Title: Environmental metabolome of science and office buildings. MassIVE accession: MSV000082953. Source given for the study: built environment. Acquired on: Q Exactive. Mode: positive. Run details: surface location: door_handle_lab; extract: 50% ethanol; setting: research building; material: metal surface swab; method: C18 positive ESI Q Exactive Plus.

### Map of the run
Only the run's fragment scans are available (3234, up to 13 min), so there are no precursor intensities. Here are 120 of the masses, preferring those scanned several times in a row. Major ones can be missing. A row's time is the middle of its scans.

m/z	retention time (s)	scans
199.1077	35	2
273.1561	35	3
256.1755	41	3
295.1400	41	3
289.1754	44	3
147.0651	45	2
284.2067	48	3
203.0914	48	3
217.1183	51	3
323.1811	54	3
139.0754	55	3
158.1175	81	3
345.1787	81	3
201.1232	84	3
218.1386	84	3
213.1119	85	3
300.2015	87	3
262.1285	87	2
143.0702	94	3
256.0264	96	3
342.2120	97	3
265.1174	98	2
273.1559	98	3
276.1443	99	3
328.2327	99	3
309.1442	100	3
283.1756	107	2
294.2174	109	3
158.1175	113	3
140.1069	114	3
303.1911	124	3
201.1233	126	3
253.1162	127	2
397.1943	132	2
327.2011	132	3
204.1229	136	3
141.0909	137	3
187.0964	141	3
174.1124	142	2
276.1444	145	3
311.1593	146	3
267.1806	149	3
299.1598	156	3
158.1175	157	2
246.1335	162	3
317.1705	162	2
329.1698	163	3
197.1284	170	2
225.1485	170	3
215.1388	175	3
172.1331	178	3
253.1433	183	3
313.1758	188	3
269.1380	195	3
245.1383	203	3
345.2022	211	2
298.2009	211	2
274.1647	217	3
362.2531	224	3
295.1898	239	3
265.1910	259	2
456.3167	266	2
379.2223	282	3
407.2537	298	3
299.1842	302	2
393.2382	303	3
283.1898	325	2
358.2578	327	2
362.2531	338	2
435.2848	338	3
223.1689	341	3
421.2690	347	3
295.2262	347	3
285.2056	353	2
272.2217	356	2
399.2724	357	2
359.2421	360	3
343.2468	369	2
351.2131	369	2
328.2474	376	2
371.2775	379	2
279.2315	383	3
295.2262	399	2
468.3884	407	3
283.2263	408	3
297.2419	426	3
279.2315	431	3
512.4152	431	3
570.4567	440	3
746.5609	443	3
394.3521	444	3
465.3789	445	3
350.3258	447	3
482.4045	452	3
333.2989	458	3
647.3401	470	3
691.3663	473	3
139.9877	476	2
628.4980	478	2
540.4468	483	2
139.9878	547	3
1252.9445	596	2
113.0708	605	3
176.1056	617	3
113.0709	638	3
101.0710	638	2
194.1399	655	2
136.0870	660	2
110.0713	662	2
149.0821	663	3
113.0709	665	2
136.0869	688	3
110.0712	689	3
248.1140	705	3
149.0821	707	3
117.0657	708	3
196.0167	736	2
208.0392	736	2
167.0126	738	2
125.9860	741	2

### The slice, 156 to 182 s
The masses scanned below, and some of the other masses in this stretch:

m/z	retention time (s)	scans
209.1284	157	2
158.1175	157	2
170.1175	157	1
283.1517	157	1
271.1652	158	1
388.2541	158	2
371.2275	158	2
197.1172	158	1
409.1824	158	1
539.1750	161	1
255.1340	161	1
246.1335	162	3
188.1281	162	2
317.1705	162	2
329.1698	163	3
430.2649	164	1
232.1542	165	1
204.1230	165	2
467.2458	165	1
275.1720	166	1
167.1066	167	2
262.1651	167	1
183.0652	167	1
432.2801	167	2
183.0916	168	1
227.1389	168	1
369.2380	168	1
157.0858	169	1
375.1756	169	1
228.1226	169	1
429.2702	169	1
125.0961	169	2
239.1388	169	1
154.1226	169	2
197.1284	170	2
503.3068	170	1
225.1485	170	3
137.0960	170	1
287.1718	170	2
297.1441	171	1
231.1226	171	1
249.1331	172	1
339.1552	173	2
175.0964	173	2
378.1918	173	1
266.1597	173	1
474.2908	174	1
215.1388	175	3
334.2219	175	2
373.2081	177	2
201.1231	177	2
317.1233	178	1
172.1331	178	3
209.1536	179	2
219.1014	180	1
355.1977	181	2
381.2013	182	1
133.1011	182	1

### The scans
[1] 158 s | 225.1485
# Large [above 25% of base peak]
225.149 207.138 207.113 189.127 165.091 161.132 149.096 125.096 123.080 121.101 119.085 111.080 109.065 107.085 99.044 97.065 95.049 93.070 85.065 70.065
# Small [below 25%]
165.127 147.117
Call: Precursor loses H2O to 207.138, 2 H2O to 189.127, C2H4O2 to 165.127, CH2O2 + H2O to 161.132. Fragments with one fitting formula: 165.127 C11H17O+, 161.132 C12H17+, 149.096 C10H13O+, 147.117 C11H15+, 125.096 C8H13O+, 123.080 C8H11O+, 121.101 C9H13+, 119.085 C9H11+, 111.080 C7H11O+, 109.065 C7H9O+, 107.085 C8H11+, 99.044 C5H7O2+, 97.065 C6H9O+, 95.049 C6H7O+, 93.070 C7H9+, 85.065 C5H9O+. No confident formula. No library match.

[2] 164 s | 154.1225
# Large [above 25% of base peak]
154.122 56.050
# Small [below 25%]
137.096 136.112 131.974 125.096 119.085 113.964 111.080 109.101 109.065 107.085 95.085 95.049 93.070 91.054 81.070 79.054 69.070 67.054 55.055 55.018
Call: The ion is C9H16NO+.
Annotated peaks:
- m/z 55.018 C3H3O+ (loss of C6H13N)
- m/z 55.055 C4H7+ (loss of C5H9NO)
- m/z 56.050 C3H6N+ (loss of C6H10O)
- m/z 67.054 C5H7+ (loss of C4H9NO)
- m/z 69.070 C5H9+ (loss of C4H7NO)
- m/z 79.054 C6H7+ (loss of C3H9NO)
- m/z 81.070 C6H9+ (loss of C3H7NO)
- m/z 91.054 C7H7+
- m/z 93.070 C7H9+ (loss of C2H7NO)
- m/z 95.049 C6H7O+ (loss of C3H9N)
- m/z 95.085 C7H11+ (loss of C2H5NO)
- m/z 107.085 C8H11+ (loss of CH5NO)
- m/z 109.065 C7H9O+ (loss of C2H7N)
- m/z 109.101 C8H13+ (loss of CH3NO)
- m/z 111.080 C7H11O+ (loss of C2H5N)
- m/z 119.085 C9H11+ (loss of H2O + NH3)
- m/z 125.096 C8H13O+ (loss of CH3N)
- m/z 136.112 C9H14N+ (loss of H2O)
- m/z 137.096 C9H13O+ (loss of NH3)
- m/z 154.122 precursor

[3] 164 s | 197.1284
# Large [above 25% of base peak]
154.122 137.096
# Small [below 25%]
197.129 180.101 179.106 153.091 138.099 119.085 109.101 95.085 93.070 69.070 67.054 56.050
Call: The ion is C10H17N2O2+.
Annotated peaks:
- m/z 56.050 C3H6N+ (loss of C7H11NO2)
- m/z 67.054 C5H7+ (loss of C5H10N2O2)
- m/z 69.070 C5H9+ (loss of C5H8N2O2)
- m/z 93.070 C7H9+ (loss of C3H8N2O2)
- m/z 95.085 C7H11+ (loss of C3H6N2O2)
- m/z 109.101 C8H13+ (loss of C2H4N2O2)
- m/z 119.085 C9H11+ (loss of CH6N2O2)
- m/z 137.096 C9H13O+ (loss of CH4N2O)
- m/z 153.091 C9H13O2+ (loss of CH4N2)
- m/z 154.122 C9H16NO+ (loss of HNCO)
- m/z 180.101 C10H14NO2+ (loss of NH3)
- m/z 197.129 precursor

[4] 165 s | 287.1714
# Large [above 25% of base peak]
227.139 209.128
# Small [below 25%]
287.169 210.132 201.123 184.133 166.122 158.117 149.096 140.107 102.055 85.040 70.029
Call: Best formula C12H22N4O4 as [M+H]+; not identified further.
Annotated peaks:
- m/z 70.029 C3H4NO+
- m/z 85.040 C3H5N2O+
- m/z 102.055 C4H8NO2+ (loss of C8H15N3O2)
- m/z 140.107 C8H14NO+ (loss of C4H9N3O3)
- m/z 149.096 C10H13O+ (loss of C2H10N4O3)
- m/z 158.117 C8H16NO2+ (loss of C4H7N3O2)
- m/z 166.122 C10H16NO+ (loss of C2H7N3O3)
- m/z 184.133 C10H18NO2+ (loss of C2H5N3O2)
- m/z 201.123 C9H17N2O3+ (loss of C3H6N2O)
- m/z 209.128 C11H17N2O2+ (loss of CH6N2O2)
- m/z 227.139 C11H19N2O3+ (loss of CH4N2O)
- m/z 287.169 precursor

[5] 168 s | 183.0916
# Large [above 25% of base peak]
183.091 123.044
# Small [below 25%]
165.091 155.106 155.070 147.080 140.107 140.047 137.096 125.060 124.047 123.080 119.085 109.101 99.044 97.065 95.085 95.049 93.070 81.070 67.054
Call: Fragments with one fitting formula: 119.085 C9H11+, 109.101 C8H13+, 95.085 C7H11+, 93.070 C7H9+, 81.070 C6H9+. No confident formula. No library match.

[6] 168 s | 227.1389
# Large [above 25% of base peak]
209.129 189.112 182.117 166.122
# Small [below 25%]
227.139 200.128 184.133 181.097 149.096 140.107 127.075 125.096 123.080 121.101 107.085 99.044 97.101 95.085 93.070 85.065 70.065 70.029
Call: Tentative composition C11H19N2O3+.
Annotated peaks:
- m/z 70.029 C3H4NO+ (loss of C8H15NO2)
- m/z 70.065 C4H8N+ (loss of C7H11NO3)
- m/z 85.065 C5H9O+ (loss of C6H10N2O2)
- m/z 93.070 C7H9+ (loss of C4H10N2O3)
- m/z 95.085 C7H11+ (loss of C4H8N2O3)
- m/z 97.101 C7H13+ (loss of C4H6N2O3)
- m/z 99.044 C5H7O2+ (loss of C6H12N2O)
- m/z 107.085 C8H11+ (loss of C3H8N2O3)
- m/z 121.101 C9H13+ (loss of C2H6N2O3)
- m/z 123.080 C8H11O+ (loss of C3H8N2O2)
- m/z 125.096 C8H13O+ (loss of C3H6N2O2)
- m/z 127.075 C7H11O2+ (loss of C4H8N2O)
- m/z 140.107 C8H14NO+ (loss of C3H5NO2)
- m/z 149.096 C10H13O+ (loss of CH6N2O2)
- m/z 166.122 C10H16NO+ (loss of CH3NO2)
- m/z 181.097 C9H13N2O2+ (loss of C2H6O)
- m/z 182.117 C10H16NO2+ (loss of CH3NO)
- m/z 184.133 C10H18NO2+ (loss of HNCO)
- m/z 200.128 C10H18NO3+ (loss of HCN)
- m/z 209.129 C11H17N2O2+ (loss of H2O)
- m/z 227.139 precursor

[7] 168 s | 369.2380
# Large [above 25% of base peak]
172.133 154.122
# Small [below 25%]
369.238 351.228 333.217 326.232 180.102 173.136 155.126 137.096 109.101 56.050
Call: Tentative composition C19H33N2O5+.
Possible structures for C19H32N2O5 [M+H]+ (probability):
- O=C(O)CC1(CNC(=O)NCC2(CC(=O)O)CCCCC2)CCCCC1: 0.39
- something else: 0.61
Annotated peaks:
- m/z 56.050 C3H6N+
- m/z 109.101 C8H13+
- m/z 137.096 C9H13O+
- m/z 154.122 C9H16NO+
- m/z 172.133 C9H18NO2+ (loss of C10H15NO3)
- m/z 180.102 C10H14NO2+ (loss of C9H19NO3)
- m/z 326.232 C18H32NO4+ (loss of HNCO)
- m/z 333.217 C19H29N2O3+ (loss of 2 H2O)
- m/z 351.228 C19H31N2O4+ (loss of H2O)
- m/z 369.238 precursor

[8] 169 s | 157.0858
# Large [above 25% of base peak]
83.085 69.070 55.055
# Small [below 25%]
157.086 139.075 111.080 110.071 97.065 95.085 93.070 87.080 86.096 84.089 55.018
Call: Precursor ion composition C8H13O3+; no structure assigned.
Annotated peaks:
- m/z 55.018 C3H3O+ (loss of C5H10O2)
- m/z 55.055 C4H7+ (loss of C4H6O3)
- m/z 69.070 C5H9+ (loss of C3H4O3)
- m/z 83.085 C6H11+ (loss of C2H2O3)
- m/z 87.080 C5H11O+ (loss of C3H2O2)
- m/z 93.070 C7H9+ (loss of CH2O2 + H2O)
- m/z 95.085 C7H11+ (loss of CH2O3)
- m/z 97.065 C6H9O+ (loss of C2H4O2)
- m/z 111.080 C7H11O+ (loss of CH2O2)
- m/z 139.075 C8H11O2+ (loss of H2O)
- m/z 157.086 precursor

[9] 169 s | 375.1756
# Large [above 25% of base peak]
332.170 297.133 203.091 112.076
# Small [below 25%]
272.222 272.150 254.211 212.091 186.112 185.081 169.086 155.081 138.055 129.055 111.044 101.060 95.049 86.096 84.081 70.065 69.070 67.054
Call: Precursor loses HNCO to 332.170. Ranked ion formulas (unconfirmed): C16H27N2O8+ 0.58. Top candidate: [M+H]+ of C16H26N2O8. Under C16H27N2O8+: assigned product ions: 332.170 C15H26NO7+, 297.133 C15H21O6+, 272.150 C13H22NO5+, 212.091 C10H14NO4+, 203.091 C9H15O5+, 186.112 C9H16NO3+, 185.081 C9H13O4+, 169.086 C9H13O3+, 155.081 C7H11N2O2+, 138.055 C7H8NO2+, 129.055 C6H9O3+, 112.076 C6H10NO+, 111.044 C6H7O2+, 101.060 C5H9O2+, 95.049 C6H7O+, 86.096 C5H12N+, 84.081 C5H10N+, 70.065 C4H8N+, 69.070 C5H9+, 67.054 C5H7+. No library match.

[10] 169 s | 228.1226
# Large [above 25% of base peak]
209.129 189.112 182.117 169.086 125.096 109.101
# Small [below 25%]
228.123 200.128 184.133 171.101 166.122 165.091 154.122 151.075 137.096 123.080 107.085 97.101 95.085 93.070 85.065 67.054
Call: The ion is C11H18NO4+.
Annotated peaks:
- m/z 67.054 C5H7+ (loss of C6H11NO4)
- m/z 85.065 C5H9O+ (loss of C6H9NO3)
- m/z 93.070 C7H9+ (loss of C4H9NO4)
- m/z 95.085 C7H11+ (loss of C4H7NO4)
- m/z 97.101 C7H13+ (loss of C4H5NO4)
- m/z 107.085 C8H11+ (loss of C3H7NO4)
- m/z 109.101 C8H13+ (loss of C3H5NO4)
- m/z 123.080 C8H11O+ (loss of C3H7NO3)
- m/z 125.096 C8H13O+ (loss of C3H5NO3)
- m/z 137.096 C9H13O+ (loss of C2H5NO3)
- m/z 151.075 C9H11O2+ (loss of C2H7NO2)
- m/z 154.122 C9H16NO+ (loss of C2H2O3)
- m/z 165.091 C10H13O2+ (loss of CH5NO2)
- m/z 166.122 C10H16NO+ (loss of CH2O3)
- m/z 169.086 C9H13O3+ (loss of C2H5NO)
- m/z 171.101 C9H15O3+ (loss of C2H3NO)
- m/z 182.117 C10H16NO2+ (loss of CH2O2)
- m/z 184.133 C10H18NO2+ (loss of CO2)
- m/z 189.112 C9H17O4+ (loss of C2HN)
- m/z 200.128 C10H18NO3+ (loss of CO)
- m/z 228.123 precursor

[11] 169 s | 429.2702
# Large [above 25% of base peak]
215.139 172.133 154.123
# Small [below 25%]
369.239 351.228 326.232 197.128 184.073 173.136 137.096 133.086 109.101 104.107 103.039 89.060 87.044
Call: Tentative composition C20H37N4O6+.
Possible structures for C10H18N2O3 [2M+H]+ (probability):
- 2-[1-[(carbamoylamino)methyl]cyclohexyl]acetic acid, NC(=O)NCC1(CC(=O)O)CCCCC1: 0.12
- something else: 0.88
Annotated peaks:
- m/z 87.044 C4H7O2+
- m/z 89.060 C4H9O2+
- m/z 103.039 C4H7O3+
- m/z 104.107 C5H14NO+
- m/z 109.101 C8H13+
- m/z 133.086 C6H13O3+
- m/z 137.096 C9H13O+
- m/z 154.123 C9H16NO+
- m/z 172.133 C9H18NO2+
- m/z 197.128 C10H17N2O2+
- m/z 215.139 C10H19N2O3+
- m/z 326.232 C18H32NO4+ (loss of C2H5N3O2)
- m/z 351.228 C19H31N2O4+ (loss of CH6N2O2)
- m/z 369.239 C19H33N2O5+ (loss of CH4N2O)

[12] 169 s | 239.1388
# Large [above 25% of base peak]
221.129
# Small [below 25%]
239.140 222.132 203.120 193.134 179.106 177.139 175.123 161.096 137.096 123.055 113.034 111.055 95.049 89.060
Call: Ion C12H19N2O3+, likely [M+H]+ of C12H18N2O3; structure open.
Possible structures for C12H18N2O3 [M+H]+ (probability):
- O=C(O)CCCCCCCC(=O)c1cnc[nH]1 (in silico): 0.19
- CC1(C)CC(O)(c2cnc[nH]2)CCC1C(=O)O: 0.03
- something else: 0.78
Annotated peaks:
- m/z 95.049 C6H7O+ (loss of C6H12N2O2)
- m/z 111.055 C5H7N2O+ (loss of C7H12O2)
- m/z 113.034 C4H5N2O2+ (loss of C8H14O)
- m/z 123.055 C6H7N2O+ (loss of C6H12O2)
- m/z 137.096 C9H13O+ (loss of C3H6N2O2)
- m/z 161.096 C11H13O+ (loss of CH6N2O2)
- m/z 175.123 C11H15N2+ (loss of CH2O2 + H2O)
- m/z 177.139 C11H17N2+ (loss of CH2O3)
- m/z 179.106 C11H15O2+ (loss of CH4N2O)
- m/z 221.129 C12H17N2O2+ (loss of H2O)
- m/z 239.140 precursor

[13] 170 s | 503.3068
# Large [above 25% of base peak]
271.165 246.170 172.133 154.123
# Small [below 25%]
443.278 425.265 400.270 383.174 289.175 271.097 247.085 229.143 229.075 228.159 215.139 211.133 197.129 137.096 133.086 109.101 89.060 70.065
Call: Tentative composition C23H43N4O8+.
Annotated peaks:
- m/z 70.065 C4H8N+
- m/z 89.060 C4H9O2+
- m/z 109.101 C8H13+
- m/z 133.086 C6H13O3+
- m/z 137.096 C9H13O+
- m/z 154.123 C9H16NO+
- m/z 172.133 C9H18NO2+
- m/z 197.129 C10H17N2O2+
- m/z 211.133 C12H19O3+
- m/z 215.139 C10H19N2O3+
- m/z 228.159 C12H22NO3+
- m/z 229.143 C12H21O4+
- m/z 246.170 C12H24NO4+
- m/z 271.165 C13H23N2O4+
- m/z 289.175 C13H25N2O5+
- m/z 400.270 C21H38NO6+ (loss of C2H5N3O2)
- m/z 425.265 C22H37N2O6+ (loss of CH6N2O2)

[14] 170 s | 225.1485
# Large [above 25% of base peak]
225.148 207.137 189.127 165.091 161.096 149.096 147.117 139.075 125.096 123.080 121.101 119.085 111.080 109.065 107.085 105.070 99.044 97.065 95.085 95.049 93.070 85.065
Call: Precursor loses H2O to 207.137, 2 H2O to 189.127. Fragments with one fitting formula: 149.096 C10H13O+, 147.117 C11H15+, 125.096 C8H13O+, 123.080 C8H11O+, 121.101 C9H13+, 119.085 C9H11+, 111.080 C7H11O+, 109.065 C7H9O+, 107.085 C8H11+, 105.070 C8H9+, 99.044 C5H7O2+, 97.065 C6H9O+, 95.085 C7H11+, 95.049 C6H7O+, 93.070 C7H9+, 85.065 C5H9O+. No confident formula. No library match.

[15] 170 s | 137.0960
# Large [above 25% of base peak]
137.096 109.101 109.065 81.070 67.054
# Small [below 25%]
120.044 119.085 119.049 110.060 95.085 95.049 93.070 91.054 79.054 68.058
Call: The ion is C9H13O+.
Annotated peaks:
- m/z 67.054 C5H7+ (loss of C4H6O)
- m/z 79.054 C6H7+ (loss of C3H6O)
- m/z 81.070 C6H9+ (loss of C3H4O)
- m/z 91.054 C7H7+ (loss of C2H6O)
- m/z 93.070 C7H9+ (loss of C2H4O)
- m/z 95.049 C6H7O+ (loss of C3H6)
- m/z 95.085 C7H11+ (loss of C2H2O)
- m/z 109.065 C7H9O+ (loss of C2H4)
- m/z 109.101 C8H13+ (loss of CO)
- m/z 119.085 C9H11+ (loss of H2O)
- m/z 137.096 precursor

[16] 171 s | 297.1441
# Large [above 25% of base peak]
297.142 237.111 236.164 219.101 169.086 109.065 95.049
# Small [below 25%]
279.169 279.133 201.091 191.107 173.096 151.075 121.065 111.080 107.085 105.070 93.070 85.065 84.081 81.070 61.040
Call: Tentative composition C14H21N2O5+.
Annotated peaks:
- m/z 81.070 C6H9+
- m/z 84.081 C5H10N+
- m/z 85.065 C5H9O+
- m/z 93.070 C7H9+
- m/z 95.049 C6H7O+
- m/z 105.070 C8H9+ (loss of C6H12N2O5)
- m/z 107.085 C8H11+ (loss of C6H10N2O5)
- m/z 109.065 C7H9O+ (loss of C7H12N2O4)
- m/z 111.080 C7H11O+ (loss of C7H10N2O4)
- m/z 121.065 C8H9O+ (loss of C6H12N2O4)
- m/z 151.075 C9H11O2+ (loss of C5H10N2O3)
- m/z 169.086 C9H13O3+ (loss of C5H8N2O2)
- m/z 173.096 C12H13O+ (loss of C2H8N2O4)
- m/z 191.107 C12H15O2+ (loss of C2H6N2O3)
- m/z 201.091 C13H13O2+
- m/z 219.101 C13H15O3+ (loss of CH6N2O2)
- m/z 237.111 C13H17O4+ (loss of CH4N2O)
- m/z 279.133 C14H19N2O4+ (loss of H2O)
- m/z 297.142 precursor

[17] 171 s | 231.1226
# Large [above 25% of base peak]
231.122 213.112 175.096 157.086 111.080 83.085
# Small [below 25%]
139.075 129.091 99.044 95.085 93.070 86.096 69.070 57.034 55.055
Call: The ion is C11H19O5+.
Annotated peaks:
- m/z 55.055 C4H7+ (loss of C7H12O5)
- m/z 57.034 C3H5O+ (loss of C8H14O4)
- m/z 69.070 C5H9+ (loss of C6H10O5)
- m/z 83.085 C6H11+ (loss of C5H8O5)
- m/z 93.070 C7H9+ (loss of C4H10O5)
- m/z 95.085 C7H11+ (loss of C4H8O5)
- m/z 99.044 C5H7O2+ (loss of C6H12O3)
- m/z 111.080 C7H11O+ (loss of C4H8O4)
- m/z 129.091 C7H13O2+ (loss of C4H6O3)
- m/z 139.075 C8H11O2+ (loss of C3H8O3)
- m/z 157.086 C8H13O3+ (loss of C3H6O2)
- m/z 175.096 C8H15O4+ (loss of C3H4O)
- m/z 213.112 C11H17O4+ (loss of H2O)
- m/z 231.122 precursor

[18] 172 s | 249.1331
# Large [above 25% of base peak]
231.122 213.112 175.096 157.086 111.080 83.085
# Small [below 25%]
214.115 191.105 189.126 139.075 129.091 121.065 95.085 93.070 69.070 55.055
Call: Tentatively the lipid MG 8:1;O2 (C11H20O6, [M+H]+).
Annotated peaks:
- m/z 55.055 C4H7+ (loss of C7H14O6)
- m/z 69.070 C5H9+ (loss of C6H12O6)
- m/z 83.085 C6H11+ (loss of C5H10O6)
- m/z 93.070 C7H9+
- m/z 95.085 C7H11+ (loss of C4H10O6)
- m/z 111.080 C7H11O+ (loss of C4H10O5)
- m/z 121.065 C8H9O+
- m/z 129.091 C7H13O2+ (loss of C4H8O4)
- m/z 139.075 C8H11O2+
- m/z 157.086 C8H13O3+ (loss of C3H8O3)
- m/z 175.096 C8H15O4+ (loss of C3H6O2)
- m/z 213.112 C11H17O4+ (loss of 2 H2O)
- m/z 231.122 C11H19O5+ (loss of H2O)

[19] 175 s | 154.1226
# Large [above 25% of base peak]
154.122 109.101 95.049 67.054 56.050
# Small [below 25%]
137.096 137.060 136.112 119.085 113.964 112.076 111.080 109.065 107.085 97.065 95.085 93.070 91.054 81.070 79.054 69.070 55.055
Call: The ion is C9H16NO+.
Annotated peaks:
- m/z 55.055 C4H7+ (loss of C5H9NO)
- m/z 56.050 C3H6N+ (loss of C6H10O)
- m/z 67.054 C5H7+ (loss of C4H9NO)
- m/z 69.070 C5H9+ (loss of C4H7NO)
- m/z 79.054 C6H7+ (loss of C3H9NO)
- m/z 81.070 C6H9+ (loss of C3H7NO)
- m/z 91.054 C7H7+
- m/z 93.070 C7H9+ (loss of C2H7NO)
- m/z 95.049 C6H7O+ (loss of C3H9N)
- m/z 95.085 C7H11+ (loss of C2H5NO)
- m/z 97.065 C6H9O+ (loss of C3H7N)
- m/z 107.085 C8H11+ (loss of CH5NO)
- m/z 109.065 C7H9O+ (loss of C2H7N)
- m/z 109.101 C8H13+ (loss of CH3NO)
- m/z 111.080 C7H11O+ (loss of C2H5N)
- m/z 112.076 C6H10NO+ (loss of C3H6)
- m/z 119.085 C9H11+ (loss of H2O + NH3)
- m/z 136.112 C9H14N+ (loss of H2O)
- m/z 137.096 C9H13O+ (loss of NH3)
- m/z 154.122 precursor

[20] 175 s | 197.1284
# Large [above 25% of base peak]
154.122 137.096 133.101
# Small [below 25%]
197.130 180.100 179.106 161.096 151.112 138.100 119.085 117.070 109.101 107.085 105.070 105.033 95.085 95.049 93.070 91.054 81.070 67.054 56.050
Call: Ion C10H17N2O2+, likely [M+H]+ of C10H16N2O2; structure open.
Annotated peaks:
- m/z 56.050 C3H6N+ (loss of C7H11NO2)
- m/z 67.054 C5H7+ (loss of C5H10N2O2)
- m/z 81.070 C6H9+ (loss of C4H8N2O2)
- m/z 91.054 C7H7+ (loss of C3H10N2O2)
- m/z 93.070 C7H9+ (loss of C3H8N2O2)
- m/z 95.049 C6H7O+ (loss of C4H10N2O)
- m/z 95.085 C7H11+ (loss of C3H6N2O2)
- m/z 105.033 C7H5O+
- m/z 105.070 C8H9+ (loss of C2H8N2O2)
- m/z 107.085 C8H11+ (loss of C2H6N2O2)
- m/z 109.101 C8H13+ (loss of C2H4N2O2)
- m/z 117.070 C9H9+
- m/z 119.085 C9H11+ (loss of CH6N2O2)
- m/z 137.096 C9H13O+ (loss of CH4N2O)
- m/z 154.122 C9H16NO+ (loss of HNCO)
- m/z 197.130 precursor

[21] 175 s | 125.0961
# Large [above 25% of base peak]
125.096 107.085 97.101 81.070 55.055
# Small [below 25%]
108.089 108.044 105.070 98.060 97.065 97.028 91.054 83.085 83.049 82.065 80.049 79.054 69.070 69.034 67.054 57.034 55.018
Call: The ion is C8H13O+.
Annotated peaks:
- m/z 55.018 C3H3O+ (loss of C5H10)
- m/z 55.055 C4H7+ (loss of C4H6O)
- m/z 57.034 C3H5O+ (loss of C5H8)
- m/z 67.054 C5H7+ (loss of C3H6O)
- m/z 69.034 C4H5O+ (loss of C4H8)
- m/z 69.070 C5H9+ (loss of C3H4O)
- m/z 79.054 C6H7+ (loss of C2H6O)
- m/z 81.070 C6H9+ (loss of C2H4O)
- m/z 83.049 C5H7O+ (loss of C3H6)
- m/z 83.085 C6H11+ (loss of C2H2O)
- m/z 91.054 C7H7+
- m/z 97.065 C6H9O+ (loss of C2H4)
- m/z 97.101 C7H13+ (loss of CO)
- m/z 107.085 C8H11+ (loss of H2O)
- m/z 125.096 precursor

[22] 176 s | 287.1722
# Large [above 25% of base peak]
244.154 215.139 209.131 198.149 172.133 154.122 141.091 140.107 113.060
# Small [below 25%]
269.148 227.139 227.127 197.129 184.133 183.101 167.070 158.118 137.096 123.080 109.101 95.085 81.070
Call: Fragments with one fitting formula: 172.133 C9H18NO2+, 158.118 C8H16NO2+, 154.122 C9H16NO+, 141.091 C8H13O2+, 140.107 C8H14NO+, 137.096 C9H13O+, 123.080 C8H11O+, 113.060 C6H9O2+, 109.101 C8H13+, 95.085 C7H11+, 81.070 C6H9+. No confident formula. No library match.

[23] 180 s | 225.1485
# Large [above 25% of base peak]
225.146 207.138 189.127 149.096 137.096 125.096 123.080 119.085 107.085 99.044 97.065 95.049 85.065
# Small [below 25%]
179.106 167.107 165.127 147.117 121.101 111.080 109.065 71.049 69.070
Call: Ion C13H21O3+, likely [M+H]+ of C13H20O3; structure open.
Annotated peaks:
- m/z 69.070 C5H9+ (loss of C8H12O3)
- m/z 71.049 C4H7O+ (loss of C9H14O2)
- m/z 85.065 C5H9O+ (loss of C8H12O2)
- m/z 95.049 C6H7O+ (loss of C7H14O2)
- m/z 97.065 C6H9O+ (loss of C7H12O2)
- m/z 99.044 C5H7O2+ (loss of C8H14O)
- m/z 107.085 C8H11+ (loss of C5H10O3)
- m/z 109.065 C7H9O+ (loss of C6H12O2)
- m/z 111.080 C7H11O+ (loss of C6H10O2)
- m/z 119.085 C9H11+ (loss of C4H10O3)
- m/z 121.101 C9H13+ (loss of C4H8O3)
- m/z 123.080 C8H11O+ (loss of C5H10O2)
- m/z 125.096 C8H13O+ (loss of C5H8O2)
- m/z 137.096 C9H13O+ (loss of C4H8O2)
- m/z 147.117 C11H15+ (loss of C2H6O3)
- m/z 149.096 C10H13O+ (loss of C3H8O2)
- m/z 165.127 C11H17O+ (loss of C2H4O2)
- m/z 167.107 C10H15O2+ (loss of C3H6O)
- m/z 179.106 C11H15O2+ (loss of C2H6O)
- m/z 189.127 C13H17O+ (loss of 2 H2O)
- m/z 207.138 C13H19O2+ (loss of H2O)
- m/z 225.146 precursor

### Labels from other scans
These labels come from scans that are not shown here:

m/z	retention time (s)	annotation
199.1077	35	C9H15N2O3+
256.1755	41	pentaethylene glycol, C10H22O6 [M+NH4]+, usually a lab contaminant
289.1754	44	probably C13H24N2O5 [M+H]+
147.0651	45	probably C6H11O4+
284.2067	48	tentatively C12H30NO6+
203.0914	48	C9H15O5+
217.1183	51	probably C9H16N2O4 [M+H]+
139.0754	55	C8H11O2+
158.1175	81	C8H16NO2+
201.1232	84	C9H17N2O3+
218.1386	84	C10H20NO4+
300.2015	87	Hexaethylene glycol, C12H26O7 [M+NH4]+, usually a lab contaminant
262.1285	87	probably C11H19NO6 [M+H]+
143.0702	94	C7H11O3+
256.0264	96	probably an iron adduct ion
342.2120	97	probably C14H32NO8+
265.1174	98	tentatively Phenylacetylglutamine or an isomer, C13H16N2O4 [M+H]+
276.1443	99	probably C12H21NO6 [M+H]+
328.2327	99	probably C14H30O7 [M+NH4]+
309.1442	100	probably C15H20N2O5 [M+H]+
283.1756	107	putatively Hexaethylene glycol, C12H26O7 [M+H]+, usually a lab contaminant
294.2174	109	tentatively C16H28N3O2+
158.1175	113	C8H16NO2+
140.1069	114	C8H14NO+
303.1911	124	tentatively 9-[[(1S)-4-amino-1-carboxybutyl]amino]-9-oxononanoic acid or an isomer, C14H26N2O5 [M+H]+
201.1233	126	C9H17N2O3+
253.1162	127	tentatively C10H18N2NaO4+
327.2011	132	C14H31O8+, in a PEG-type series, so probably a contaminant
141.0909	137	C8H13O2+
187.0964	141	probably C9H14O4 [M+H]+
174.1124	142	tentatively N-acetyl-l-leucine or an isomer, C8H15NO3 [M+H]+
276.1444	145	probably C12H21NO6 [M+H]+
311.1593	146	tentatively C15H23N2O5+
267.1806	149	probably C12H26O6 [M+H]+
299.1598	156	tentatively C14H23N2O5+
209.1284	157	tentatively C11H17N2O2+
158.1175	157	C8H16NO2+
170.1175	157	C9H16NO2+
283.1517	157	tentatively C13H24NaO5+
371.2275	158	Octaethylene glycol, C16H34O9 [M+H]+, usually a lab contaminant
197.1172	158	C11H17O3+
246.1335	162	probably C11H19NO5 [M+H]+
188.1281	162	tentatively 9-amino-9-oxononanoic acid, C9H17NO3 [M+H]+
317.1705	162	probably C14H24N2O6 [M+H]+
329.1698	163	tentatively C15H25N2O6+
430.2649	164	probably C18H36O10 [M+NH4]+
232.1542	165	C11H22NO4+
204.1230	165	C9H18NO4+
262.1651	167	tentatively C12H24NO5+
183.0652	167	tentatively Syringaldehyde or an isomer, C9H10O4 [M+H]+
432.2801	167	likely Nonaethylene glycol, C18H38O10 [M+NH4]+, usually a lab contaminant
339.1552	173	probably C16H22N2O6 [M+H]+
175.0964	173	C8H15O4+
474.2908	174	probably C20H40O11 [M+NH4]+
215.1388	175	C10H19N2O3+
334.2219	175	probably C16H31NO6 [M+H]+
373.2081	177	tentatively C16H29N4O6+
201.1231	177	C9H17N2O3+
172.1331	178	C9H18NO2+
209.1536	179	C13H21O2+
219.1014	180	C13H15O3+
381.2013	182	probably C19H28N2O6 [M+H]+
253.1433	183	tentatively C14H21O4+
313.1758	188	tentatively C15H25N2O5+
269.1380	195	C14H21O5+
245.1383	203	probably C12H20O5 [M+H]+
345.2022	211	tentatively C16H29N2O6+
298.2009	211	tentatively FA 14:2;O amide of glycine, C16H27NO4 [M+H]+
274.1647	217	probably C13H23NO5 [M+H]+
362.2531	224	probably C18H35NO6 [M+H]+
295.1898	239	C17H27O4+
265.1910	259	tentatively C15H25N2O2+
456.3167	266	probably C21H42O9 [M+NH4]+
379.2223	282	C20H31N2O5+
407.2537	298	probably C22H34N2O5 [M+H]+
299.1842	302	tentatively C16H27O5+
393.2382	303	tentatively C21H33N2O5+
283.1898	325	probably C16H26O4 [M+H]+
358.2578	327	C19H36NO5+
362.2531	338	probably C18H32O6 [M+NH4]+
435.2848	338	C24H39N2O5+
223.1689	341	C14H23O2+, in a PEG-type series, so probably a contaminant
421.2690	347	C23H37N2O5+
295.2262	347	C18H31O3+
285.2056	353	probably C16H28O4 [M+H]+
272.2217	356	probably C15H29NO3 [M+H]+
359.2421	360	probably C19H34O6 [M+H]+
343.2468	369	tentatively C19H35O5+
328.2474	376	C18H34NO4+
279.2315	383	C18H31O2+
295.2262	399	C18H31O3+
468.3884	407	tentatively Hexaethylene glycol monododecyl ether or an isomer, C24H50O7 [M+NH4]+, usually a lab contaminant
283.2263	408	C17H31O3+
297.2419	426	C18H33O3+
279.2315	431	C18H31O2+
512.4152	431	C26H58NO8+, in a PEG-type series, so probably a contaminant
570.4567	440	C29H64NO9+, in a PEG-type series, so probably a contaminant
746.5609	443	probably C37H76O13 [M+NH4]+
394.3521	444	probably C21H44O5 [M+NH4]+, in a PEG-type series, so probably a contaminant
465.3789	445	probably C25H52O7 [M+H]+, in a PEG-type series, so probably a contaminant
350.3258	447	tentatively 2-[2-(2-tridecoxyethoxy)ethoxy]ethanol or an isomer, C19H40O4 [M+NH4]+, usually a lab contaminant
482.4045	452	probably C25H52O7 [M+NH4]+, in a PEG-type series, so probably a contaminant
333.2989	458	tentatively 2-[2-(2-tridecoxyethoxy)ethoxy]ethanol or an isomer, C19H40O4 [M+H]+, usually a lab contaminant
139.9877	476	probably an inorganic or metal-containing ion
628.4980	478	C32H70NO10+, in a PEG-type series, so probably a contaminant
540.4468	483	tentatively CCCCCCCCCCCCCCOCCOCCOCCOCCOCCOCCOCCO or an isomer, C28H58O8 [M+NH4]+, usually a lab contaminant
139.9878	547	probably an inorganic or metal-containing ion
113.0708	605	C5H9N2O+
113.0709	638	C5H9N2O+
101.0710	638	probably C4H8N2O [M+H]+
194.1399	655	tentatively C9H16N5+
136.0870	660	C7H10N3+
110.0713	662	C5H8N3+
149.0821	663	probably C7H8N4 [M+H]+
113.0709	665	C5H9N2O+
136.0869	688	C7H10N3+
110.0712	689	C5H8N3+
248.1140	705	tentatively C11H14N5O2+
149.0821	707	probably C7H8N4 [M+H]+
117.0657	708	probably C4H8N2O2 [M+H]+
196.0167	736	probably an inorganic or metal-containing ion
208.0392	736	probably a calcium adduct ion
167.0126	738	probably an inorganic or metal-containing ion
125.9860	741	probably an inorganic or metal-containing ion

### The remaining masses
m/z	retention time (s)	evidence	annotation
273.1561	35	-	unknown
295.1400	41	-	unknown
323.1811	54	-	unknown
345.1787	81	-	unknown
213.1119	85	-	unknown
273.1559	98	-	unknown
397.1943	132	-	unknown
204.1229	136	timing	probably [M+NH4]+ of the molecule that gives 187.0964 (C9H14O4)
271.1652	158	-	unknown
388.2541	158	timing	probably [M+NH4]+ of the molecule that gives 371.2275 (Octaethylene glycol), usually a lab contaminant
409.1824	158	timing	probably [M+K]+ of the molecule that gives 371.2275 (Octaethylene glycol), usually a lab contaminant
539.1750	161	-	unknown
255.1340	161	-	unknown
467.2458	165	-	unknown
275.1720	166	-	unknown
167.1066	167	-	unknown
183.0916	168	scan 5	unknown
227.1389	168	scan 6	tentatively C11H19N2O3+
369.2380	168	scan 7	tentatively C19H33N2O5+
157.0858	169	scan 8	C8H13O3+
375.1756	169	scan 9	unknown
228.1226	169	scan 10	C11H18NO4+
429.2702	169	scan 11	tentatively C20H37N4O6+
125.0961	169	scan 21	C8H13O+
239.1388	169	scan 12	probably C12H18N2O3 [M+H]+
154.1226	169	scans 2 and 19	C9H16NO+
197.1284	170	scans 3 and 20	probably C10H16N2O2 [M+H]+
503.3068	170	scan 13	tentatively C23H43N4O8+
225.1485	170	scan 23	probably C13H20O3 [M+H]+
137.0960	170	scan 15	C9H13O+
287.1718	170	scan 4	probably C12H22N4O4 [M+H]+
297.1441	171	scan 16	tentatively C14H21N2O5+
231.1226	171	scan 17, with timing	probably [M+H-H2O]+ of the molecule that gives 249.1331 (tentatively MG 8:1;O2)
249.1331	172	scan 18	tentatively MG 8:1;O2, C11H20O6 [M+H]+
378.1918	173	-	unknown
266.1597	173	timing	probably [M+NH4]+ of the molecule that gives 249.1331 (tentatively MG 8:1;O2)
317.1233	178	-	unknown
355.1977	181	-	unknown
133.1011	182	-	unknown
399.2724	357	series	likely an ethoxylated polymer, one of a series with steps of C2H4O
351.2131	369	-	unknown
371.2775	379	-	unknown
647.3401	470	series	likely an ethoxylated polymer, one of a series with steps of C2H4O
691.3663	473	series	likely an ethoxylated polymer, one of a series with steps of C2H4O
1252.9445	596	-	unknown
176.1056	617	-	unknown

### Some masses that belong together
- At 141 s, 2 masses probably come from one molecule, C9H14O4: 187.0964 [M+H]+ and 204.1229 [M+NH4]+.
- At 158 s, 3 masses probably come from one molecule, Octaethylene glycol (C16H34O9), usually a lab contaminant: 371.2275 [M+H]+, 388.2541 [M+NH4]+ and 409.1824 [M+K]+.
- At 172 s, 3 masses probably come from one molecule, tentatively MG 8:1;O2 (C11H20O6): 249.1331 [M+H]+, 266.1597 [M+NH4]+ and 231.1226 [M+H-H2O]+.